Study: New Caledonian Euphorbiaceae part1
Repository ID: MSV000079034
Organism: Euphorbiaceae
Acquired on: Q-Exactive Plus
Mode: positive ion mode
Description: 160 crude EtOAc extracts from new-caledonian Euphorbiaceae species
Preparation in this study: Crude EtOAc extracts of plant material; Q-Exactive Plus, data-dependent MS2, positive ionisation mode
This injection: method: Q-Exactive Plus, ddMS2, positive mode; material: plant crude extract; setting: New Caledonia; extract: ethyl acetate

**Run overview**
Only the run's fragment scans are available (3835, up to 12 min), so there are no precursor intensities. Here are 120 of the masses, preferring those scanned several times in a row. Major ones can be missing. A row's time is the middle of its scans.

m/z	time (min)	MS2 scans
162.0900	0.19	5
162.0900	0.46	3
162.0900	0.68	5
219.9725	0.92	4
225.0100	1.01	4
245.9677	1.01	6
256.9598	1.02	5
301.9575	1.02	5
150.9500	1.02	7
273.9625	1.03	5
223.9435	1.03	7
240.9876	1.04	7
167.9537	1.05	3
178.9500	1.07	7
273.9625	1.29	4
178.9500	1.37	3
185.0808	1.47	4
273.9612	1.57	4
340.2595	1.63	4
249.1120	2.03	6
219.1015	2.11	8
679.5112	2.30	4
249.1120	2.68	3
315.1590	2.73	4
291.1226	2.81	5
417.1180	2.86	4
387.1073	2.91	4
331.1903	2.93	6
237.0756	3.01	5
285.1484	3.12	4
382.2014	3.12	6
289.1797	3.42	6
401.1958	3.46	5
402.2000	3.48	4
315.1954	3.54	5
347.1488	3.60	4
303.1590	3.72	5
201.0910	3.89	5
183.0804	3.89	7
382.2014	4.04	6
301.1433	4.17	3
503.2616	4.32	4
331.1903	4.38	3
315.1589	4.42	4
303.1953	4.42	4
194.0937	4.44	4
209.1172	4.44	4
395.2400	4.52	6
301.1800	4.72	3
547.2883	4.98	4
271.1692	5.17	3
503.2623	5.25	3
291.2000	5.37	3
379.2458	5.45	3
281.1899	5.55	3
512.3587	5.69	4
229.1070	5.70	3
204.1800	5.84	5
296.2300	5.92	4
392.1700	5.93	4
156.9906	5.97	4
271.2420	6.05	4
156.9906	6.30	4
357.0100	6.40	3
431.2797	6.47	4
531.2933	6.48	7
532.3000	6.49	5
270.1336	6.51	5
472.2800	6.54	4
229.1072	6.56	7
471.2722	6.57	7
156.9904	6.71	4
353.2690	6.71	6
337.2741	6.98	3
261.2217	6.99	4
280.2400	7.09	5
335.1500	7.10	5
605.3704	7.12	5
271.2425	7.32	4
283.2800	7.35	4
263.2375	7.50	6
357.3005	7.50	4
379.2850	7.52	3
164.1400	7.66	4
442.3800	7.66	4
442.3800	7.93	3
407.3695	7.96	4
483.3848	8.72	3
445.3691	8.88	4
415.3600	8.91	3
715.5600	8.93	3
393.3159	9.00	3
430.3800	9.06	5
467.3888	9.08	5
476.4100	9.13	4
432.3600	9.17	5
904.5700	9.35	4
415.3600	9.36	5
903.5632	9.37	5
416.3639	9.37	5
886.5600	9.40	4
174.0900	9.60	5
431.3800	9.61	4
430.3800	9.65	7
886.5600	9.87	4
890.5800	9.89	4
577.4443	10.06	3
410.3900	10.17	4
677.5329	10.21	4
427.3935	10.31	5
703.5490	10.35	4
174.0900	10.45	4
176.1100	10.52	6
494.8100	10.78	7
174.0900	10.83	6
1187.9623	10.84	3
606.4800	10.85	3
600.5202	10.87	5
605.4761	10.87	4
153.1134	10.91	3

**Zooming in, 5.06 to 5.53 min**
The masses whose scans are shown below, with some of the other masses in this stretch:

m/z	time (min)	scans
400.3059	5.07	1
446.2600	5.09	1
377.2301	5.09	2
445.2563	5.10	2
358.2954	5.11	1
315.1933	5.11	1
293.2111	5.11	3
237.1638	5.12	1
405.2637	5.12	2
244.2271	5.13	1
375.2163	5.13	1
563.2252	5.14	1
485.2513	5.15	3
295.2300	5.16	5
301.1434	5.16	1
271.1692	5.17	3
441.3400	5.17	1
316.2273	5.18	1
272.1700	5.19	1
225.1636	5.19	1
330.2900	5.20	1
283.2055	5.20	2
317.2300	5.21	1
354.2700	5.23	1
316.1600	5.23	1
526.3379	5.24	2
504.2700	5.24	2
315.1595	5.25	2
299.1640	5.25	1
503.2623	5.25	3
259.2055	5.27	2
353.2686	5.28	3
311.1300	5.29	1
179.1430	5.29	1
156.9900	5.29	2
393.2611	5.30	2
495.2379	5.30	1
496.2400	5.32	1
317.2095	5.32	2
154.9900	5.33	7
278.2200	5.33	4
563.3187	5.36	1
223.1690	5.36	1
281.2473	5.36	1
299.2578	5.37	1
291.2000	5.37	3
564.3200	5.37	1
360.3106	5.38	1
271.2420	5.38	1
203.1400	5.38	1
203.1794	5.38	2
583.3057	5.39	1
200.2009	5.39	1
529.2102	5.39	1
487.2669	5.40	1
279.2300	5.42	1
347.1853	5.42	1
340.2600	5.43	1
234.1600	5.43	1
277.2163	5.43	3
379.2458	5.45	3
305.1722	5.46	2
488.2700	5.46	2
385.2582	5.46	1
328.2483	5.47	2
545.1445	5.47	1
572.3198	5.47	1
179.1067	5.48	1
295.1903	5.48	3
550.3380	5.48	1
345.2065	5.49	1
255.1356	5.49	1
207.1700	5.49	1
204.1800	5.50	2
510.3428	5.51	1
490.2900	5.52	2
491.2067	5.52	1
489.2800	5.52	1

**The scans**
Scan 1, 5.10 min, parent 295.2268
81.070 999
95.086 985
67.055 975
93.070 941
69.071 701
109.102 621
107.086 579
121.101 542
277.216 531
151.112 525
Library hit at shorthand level: FA 18:3;O | C18H30O3 | [M+H]+.
Peaks: 67.055: C5H7+ | 69.071: C5H9+ | 81.070: C6H9+ | 93.070: C7H9+ | 95.086: C7H11+ | 107.086: C8H11+ | 109.102: C8H13+ | 151.112: C10H15O+ | 277.216: C18H29O2+ (H2O lost)

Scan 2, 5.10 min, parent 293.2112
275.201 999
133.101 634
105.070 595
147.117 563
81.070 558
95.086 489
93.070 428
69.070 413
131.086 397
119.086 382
FA 18:2;O3, C18H32O5, [M+H-2H2O]+ (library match).
Peaks: 69.070: C5H9+ | 81.070: C6H9+ | 93.070: C7H9+ | 95.086: C7H11+ | 105.070: C8H9+ | 119.086: C9H11+ | 131.086: C10H11+ | 133.101: C10H13+ | 147.117: C11H15+ | 275.201: C18H27O2+ (H2O lost)

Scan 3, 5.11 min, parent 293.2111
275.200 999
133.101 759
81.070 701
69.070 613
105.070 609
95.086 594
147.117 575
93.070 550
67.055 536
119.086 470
FA 18:2;O3, C18H32O5, [M+H-2H2O]+ (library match). Only the carbons, unsaturation and extra oxygens of the chain are known.
Peaks: 67.055: C5H7+ | 69.070: C5H9+ | 81.070: C6H9+ | 93.070: C7H9+ | 95.086: C7H11+ | 105.070: C8H9+ | 119.086: C9H11+ | 133.101: C10H13+ | 147.117: C11H15+ | 275.200: C18H27O2+ (H2O lost)

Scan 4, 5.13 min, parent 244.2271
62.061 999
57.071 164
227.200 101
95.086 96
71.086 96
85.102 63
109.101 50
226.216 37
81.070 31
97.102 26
Neutral formula C14H29NO2 ([M+H]+); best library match N-lauroylethanolamine, SMILES CCCCCCCCCCCC(=O)NCCO. Chain, branch and double-bond positions are not determined.
Peaks: 57.071: C4H9+ | 62.061: C2H8NO+ | 71.086: C5H11+ | 81.070: C6H9+ | 95.086: C7H11+ | 109.101: C8H13+ | 226.216: C14H28NO+ (H2O lost) | 227.200: C14H27O2+ (NH3 lost)

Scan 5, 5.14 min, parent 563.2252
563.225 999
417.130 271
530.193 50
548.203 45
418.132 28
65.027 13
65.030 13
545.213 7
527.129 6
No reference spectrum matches. No formula scored well.

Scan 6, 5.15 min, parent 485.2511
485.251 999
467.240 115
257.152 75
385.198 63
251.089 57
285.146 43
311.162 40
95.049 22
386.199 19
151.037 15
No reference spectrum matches. No formula scored well. Small ions: 95.049 C6H7O+.

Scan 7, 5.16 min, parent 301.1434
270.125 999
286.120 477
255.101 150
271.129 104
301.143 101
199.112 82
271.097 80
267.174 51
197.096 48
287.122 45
Formula C18H20O4, ion [M+H]+. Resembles 2,3,5,7-tetramethoxy-9,10-dihydrophenanthrene (COc1cc2c(c(OC)c1)-c1cc(OC)c(OC)cc1CC2) but not peak for peak; possibly an isomer.
Peaks: 255.101: C16H15O3+ (C2H6O lost) | 270.125: C17H18O3+• | 271.097: C16H15O4+ (C2H6 lost) | 286.120: C17H18O4+• | 301.143: precursor

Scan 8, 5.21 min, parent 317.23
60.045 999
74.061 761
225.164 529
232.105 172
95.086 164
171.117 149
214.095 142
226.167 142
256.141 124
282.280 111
Ion formula probably C20H30NO2+. The selected precursor is its M+1 isotope peak.

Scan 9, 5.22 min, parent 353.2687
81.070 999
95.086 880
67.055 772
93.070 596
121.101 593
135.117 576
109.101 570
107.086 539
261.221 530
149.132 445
Lipid MG 18:3 (C21H36O4, [M+H]+), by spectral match.
Peaks: 67.055: C5H7+ | 81.070: C6H9+ | 93.070: C7H9+ | 95.086: C7H11+ | 107.086: C8H11+ | 109.101: C8H13+ | 135.117: C10H15+ | 149.132: C11H17+ | 261.221: C18H29O+ (C3H8O3 lost)

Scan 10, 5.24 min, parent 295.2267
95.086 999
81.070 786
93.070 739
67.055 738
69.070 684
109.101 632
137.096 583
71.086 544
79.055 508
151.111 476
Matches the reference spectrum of FA 18:3;O: C18H30O3, ion [M+H]+.
Peaks: 67.055: C5H7+ | 69.070: C5H9+ | 71.086: C5H11+ | 79.055: C6H7+ | 81.070: C6H9+ | 93.070: C7H9+ | 95.086: C7H11+ | 109.101: C8H13+ | 137.096: C9H13O+ | 151.111: C10H15O+

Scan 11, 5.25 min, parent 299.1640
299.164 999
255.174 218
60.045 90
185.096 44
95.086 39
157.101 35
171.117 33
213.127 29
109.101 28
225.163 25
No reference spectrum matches. No formula scored well. Small ions: 171.117 C13H15+, 157.101 C12H13+, 109.101 C8H13+, 95.086 C7H11+, 60.045 C2H6NO+.

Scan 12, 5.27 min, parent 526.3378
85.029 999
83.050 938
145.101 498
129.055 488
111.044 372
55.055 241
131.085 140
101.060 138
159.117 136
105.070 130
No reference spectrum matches. No formula scored well. Small ions: 159.117 C12H15+, 145.101 C11H13+, 131.085 C10H11+, 111.044 C6H7O2+, 105.070 C8H9+, 101.060 C5H9O2+, 85.029 C4H5O2+, 83.050 C5H7O+, 55.055 C4H7+.

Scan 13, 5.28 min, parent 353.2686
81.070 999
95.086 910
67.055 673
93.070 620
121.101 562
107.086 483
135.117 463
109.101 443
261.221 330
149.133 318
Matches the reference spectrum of MG 18:3: C21H36O4, ion [M+H]+.
Peaks: 67.055: C5H7+ | 81.070: C6H9+ | 93.070: C7H9+ | 95.086: C7H11+ | 107.086: C8H11+ | 109.101: C8H13+ | 135.117: C10H15+ | 149.133: C11H17+ | 261.221: C18H29O+ (C3H8O3 lost)

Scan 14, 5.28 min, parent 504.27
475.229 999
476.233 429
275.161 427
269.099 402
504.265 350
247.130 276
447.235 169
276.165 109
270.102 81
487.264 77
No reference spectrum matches. No formula scored well.

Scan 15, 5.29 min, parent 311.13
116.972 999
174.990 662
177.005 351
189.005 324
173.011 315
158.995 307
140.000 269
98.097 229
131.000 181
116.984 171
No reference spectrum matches. No formula scored well. Small ions: 98.097 C6H12N+.

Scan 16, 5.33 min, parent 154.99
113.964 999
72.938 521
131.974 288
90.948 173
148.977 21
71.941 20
Likely inorganic or metal-containing ion.

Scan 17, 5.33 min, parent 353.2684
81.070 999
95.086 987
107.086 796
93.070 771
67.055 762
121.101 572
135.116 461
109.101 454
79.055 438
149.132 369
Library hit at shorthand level: MG 18:3 | C21H36O4 | [M+H]+.
Peaks: 67.055: C5H7+ | 79.055: C6H7+ | 81.070: C6H9+ | 93.070: C7H9+ | 95.086: C7H11+ | 107.086: C8H11+ | 109.101: C8H13+ | 135.116: C10H15+ | 149.132: C11H17+

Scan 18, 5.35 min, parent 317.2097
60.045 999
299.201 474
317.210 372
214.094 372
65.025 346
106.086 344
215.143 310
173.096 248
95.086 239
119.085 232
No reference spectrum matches. No formula scored well. Small ions: 119.085 C9H11+, 106.086 C4H12NO2+, 95.086 C7H11+, 60.045 C2H6NO+.

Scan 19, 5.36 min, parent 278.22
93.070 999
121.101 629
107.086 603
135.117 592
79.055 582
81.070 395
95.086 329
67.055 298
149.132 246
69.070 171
Ion formula C18H29O2+; adduct and structure open. The selected precursor is its M+1 isotope peak.

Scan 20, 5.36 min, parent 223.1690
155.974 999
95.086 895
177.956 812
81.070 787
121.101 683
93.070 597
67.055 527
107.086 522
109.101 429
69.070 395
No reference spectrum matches. No formula scored well. Small ions: 109.101 C8H13+, 107.086 C8H11+, 95.086 C7H11+, 93.070 C7H9+, 81.070 C6H9+, 69.070 C5H9+, 67.055 C5H7+.

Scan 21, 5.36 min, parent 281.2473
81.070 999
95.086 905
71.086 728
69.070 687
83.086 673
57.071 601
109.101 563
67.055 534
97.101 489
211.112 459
FA 18:2, C18H32O2, [M+H]+ (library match).
Peaks: 57.071: C4H9+ | 67.055: C5H7+ | 69.070: C5H9+ | 71.086: C5H11+ | 81.070: C6H9+ | 83.086: C6H11+ | 95.086: C7H11+ | 97.101: C7H13+ | 109.101: C8H13+

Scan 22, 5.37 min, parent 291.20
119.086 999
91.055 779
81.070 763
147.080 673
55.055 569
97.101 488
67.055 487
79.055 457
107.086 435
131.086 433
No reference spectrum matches. No formula scored well. Small ions: 97.101 C7H13+, 91.055 C7H7+, 81.070 C6H9+, 79.055 C6H7+, 67.055 C5H7+, 55.055 C4H7+. Possible markers: 91.055 (benzyl or tropylium).

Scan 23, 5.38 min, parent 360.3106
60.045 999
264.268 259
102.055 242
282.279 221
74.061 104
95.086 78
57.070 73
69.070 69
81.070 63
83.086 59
Cer 20:0;O3, C20H41NO4, [M+H]+ (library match).
Peaks: 57.070: C4H9+ | 60.045: C2H6NO+ | 69.070: C5H9+ | 74.061: C3H8NO+ | 81.070: C6H9+ | 83.086: C6H11+ | 95.086: C7H11+ | 102.055: C4H8NO2+ | 264.268: C18H34N+ | 282.279: C18H36NO+ (C2H6O3 lost)

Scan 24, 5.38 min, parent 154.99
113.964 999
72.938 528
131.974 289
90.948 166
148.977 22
Likely inorganic or metal-containing ion.

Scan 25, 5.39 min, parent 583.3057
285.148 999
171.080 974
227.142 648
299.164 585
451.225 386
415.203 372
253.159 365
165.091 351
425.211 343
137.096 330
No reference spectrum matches. No formula scored well.

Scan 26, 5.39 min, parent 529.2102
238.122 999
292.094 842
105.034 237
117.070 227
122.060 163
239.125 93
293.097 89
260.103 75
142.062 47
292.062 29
Tentative: Asperphenamate (C32H30N2O4, [M+Na]+), c1ccccc1C(=O)NC(Cc1ccccc1)C(=O)OCC(Cc1ccccc1)NC(=O)c1ccccc1, or a close isomer.
Peaks: 105.034: C7H5O+ | 117.070: C9H9+ | 122.060: C7H8NO+ | 238.122: C16H16NO+ | 292.094: C16H15NNaO3+

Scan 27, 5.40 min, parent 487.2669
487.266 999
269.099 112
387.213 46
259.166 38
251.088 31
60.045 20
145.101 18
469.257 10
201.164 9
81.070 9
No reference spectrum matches. No formula scored well. Small ions: 145.101 C11H13+, 81.070 C6H9+, 60.045 C2H6NO+.

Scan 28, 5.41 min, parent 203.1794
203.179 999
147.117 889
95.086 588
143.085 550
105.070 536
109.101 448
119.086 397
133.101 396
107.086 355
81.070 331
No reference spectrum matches. No formula scored well. Small ions: 147.117 C11H15+, 133.101 C10H13+, 119.086 C9H11+, 109.101 C8H13+, 107.086 C8H11+, 105.070 C8H9+, 95.086 C7H11+, 81.070 C6H9+.

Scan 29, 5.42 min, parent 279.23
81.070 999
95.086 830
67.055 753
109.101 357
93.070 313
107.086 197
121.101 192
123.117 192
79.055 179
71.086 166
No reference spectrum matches. No formula scored well. Small ions: 123.117 C9H15+, 79.055 C6H7+, 71.086 C5H11+, 67.055 C5H7+.

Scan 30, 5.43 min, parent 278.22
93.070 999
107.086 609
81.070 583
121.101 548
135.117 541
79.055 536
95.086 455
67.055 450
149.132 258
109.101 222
Ion formula C18H29O2+; adduct and structure open. Class: Fatty Acyls. The selected precursor is its M+1 isotope peak.

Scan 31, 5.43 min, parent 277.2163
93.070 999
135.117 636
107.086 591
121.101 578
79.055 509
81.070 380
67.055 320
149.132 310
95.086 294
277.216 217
FA 18:3;O, C18H30O3, [M+H-H2O]+ (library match). Only the carbons, unsaturation and extra oxygens of the chain are known.
Peaks: 67.055: C5H7+ | 79.055: C6H7+ | 81.070: C6H9+ | 93.070: C7H9+ | 95.086: C7H11+ | 107.086: C8H11+ | 135.117: C10H15+ | 149.132: C11H17+ | 277.216: precursor

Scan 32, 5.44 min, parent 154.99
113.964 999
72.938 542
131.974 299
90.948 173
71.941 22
Likely inorganic or metal-containing ion.

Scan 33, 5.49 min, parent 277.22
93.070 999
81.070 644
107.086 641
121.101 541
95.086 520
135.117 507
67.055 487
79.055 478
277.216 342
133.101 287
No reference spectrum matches. No formula scored well. Small ions: 67.055 C5H7+.

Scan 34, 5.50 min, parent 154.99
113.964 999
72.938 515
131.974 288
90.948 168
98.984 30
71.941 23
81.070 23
Likely inorganic or metal-containing ion.

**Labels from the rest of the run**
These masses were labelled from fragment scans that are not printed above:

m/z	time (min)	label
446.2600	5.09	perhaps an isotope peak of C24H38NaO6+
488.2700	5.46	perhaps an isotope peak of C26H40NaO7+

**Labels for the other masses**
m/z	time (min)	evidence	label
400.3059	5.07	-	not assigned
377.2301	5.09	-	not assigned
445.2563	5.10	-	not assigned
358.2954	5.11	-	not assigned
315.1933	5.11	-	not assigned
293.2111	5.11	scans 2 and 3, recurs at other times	putatively FA 18:2;O3, C18H32O5 [M+H-2H2O]+ (perhaps background, or a peak's tail)
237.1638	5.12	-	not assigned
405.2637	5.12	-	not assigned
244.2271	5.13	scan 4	putatively N-lauroylethanolamine or an isomer, C14H29NO2 [M+H]+
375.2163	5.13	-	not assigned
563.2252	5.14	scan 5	not assigned
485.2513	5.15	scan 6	not assigned
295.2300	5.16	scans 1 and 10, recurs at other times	putatively FA 18:3;O, C18H30O3 [M+H]+ (perhaps background, or a peak's tail)
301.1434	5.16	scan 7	tentatively 2,3,5,7-tetramethoxy-9,10-dihydrophenanthrene or an isomer, C18H20O4 [M+H]+
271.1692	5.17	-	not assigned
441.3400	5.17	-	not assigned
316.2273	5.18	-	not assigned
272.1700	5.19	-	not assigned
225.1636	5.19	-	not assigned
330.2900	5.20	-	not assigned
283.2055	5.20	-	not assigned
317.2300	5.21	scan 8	perhaps an isotope peak of C20H30NO2+
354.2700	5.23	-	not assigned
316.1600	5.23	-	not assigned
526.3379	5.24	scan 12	not assigned
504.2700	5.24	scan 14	not assigned
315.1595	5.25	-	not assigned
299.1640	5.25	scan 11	not assigned
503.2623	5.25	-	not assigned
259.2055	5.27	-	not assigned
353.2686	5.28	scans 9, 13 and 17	putatively MG 18:3, C21H36O4 [M+H]+
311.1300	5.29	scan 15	not assigned
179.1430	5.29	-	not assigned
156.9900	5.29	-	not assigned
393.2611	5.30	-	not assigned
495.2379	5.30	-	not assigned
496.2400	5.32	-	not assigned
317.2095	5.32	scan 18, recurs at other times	not assigned (perhaps background, or a peak's tail)
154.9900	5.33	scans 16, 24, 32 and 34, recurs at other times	probably an inorganic or metal-containing ion (perhaps background, or a peak's tail)
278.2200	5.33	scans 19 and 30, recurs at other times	perhaps an isotope peak of C18H29O2+ (perhaps background, or a peak's tail)
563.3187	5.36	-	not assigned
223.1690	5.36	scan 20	not assigned
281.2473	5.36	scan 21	putatively FA 18:2, C18H32O2 [M+H]+
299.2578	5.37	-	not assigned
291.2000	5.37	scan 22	not assigned
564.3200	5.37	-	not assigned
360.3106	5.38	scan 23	putatively Cer 20:0;O3, C20H41NO4 [M+H]+
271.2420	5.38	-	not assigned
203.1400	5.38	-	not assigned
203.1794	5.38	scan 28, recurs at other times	not assigned (perhaps background, or a peak's tail)
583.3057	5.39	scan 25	not assigned
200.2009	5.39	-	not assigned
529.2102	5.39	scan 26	tentatively Asperphenamate or an isomer, C32H30N2O4 [M+Na]+
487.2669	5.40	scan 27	not assigned
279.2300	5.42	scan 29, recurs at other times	not assigned (perhaps background, or a peak's tail)
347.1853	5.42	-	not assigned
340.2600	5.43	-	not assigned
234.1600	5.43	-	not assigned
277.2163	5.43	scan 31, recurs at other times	putatively FA 18:3;O, C18H30O3 [M+H-H2O]+ (perhaps background, or a peak's tail)
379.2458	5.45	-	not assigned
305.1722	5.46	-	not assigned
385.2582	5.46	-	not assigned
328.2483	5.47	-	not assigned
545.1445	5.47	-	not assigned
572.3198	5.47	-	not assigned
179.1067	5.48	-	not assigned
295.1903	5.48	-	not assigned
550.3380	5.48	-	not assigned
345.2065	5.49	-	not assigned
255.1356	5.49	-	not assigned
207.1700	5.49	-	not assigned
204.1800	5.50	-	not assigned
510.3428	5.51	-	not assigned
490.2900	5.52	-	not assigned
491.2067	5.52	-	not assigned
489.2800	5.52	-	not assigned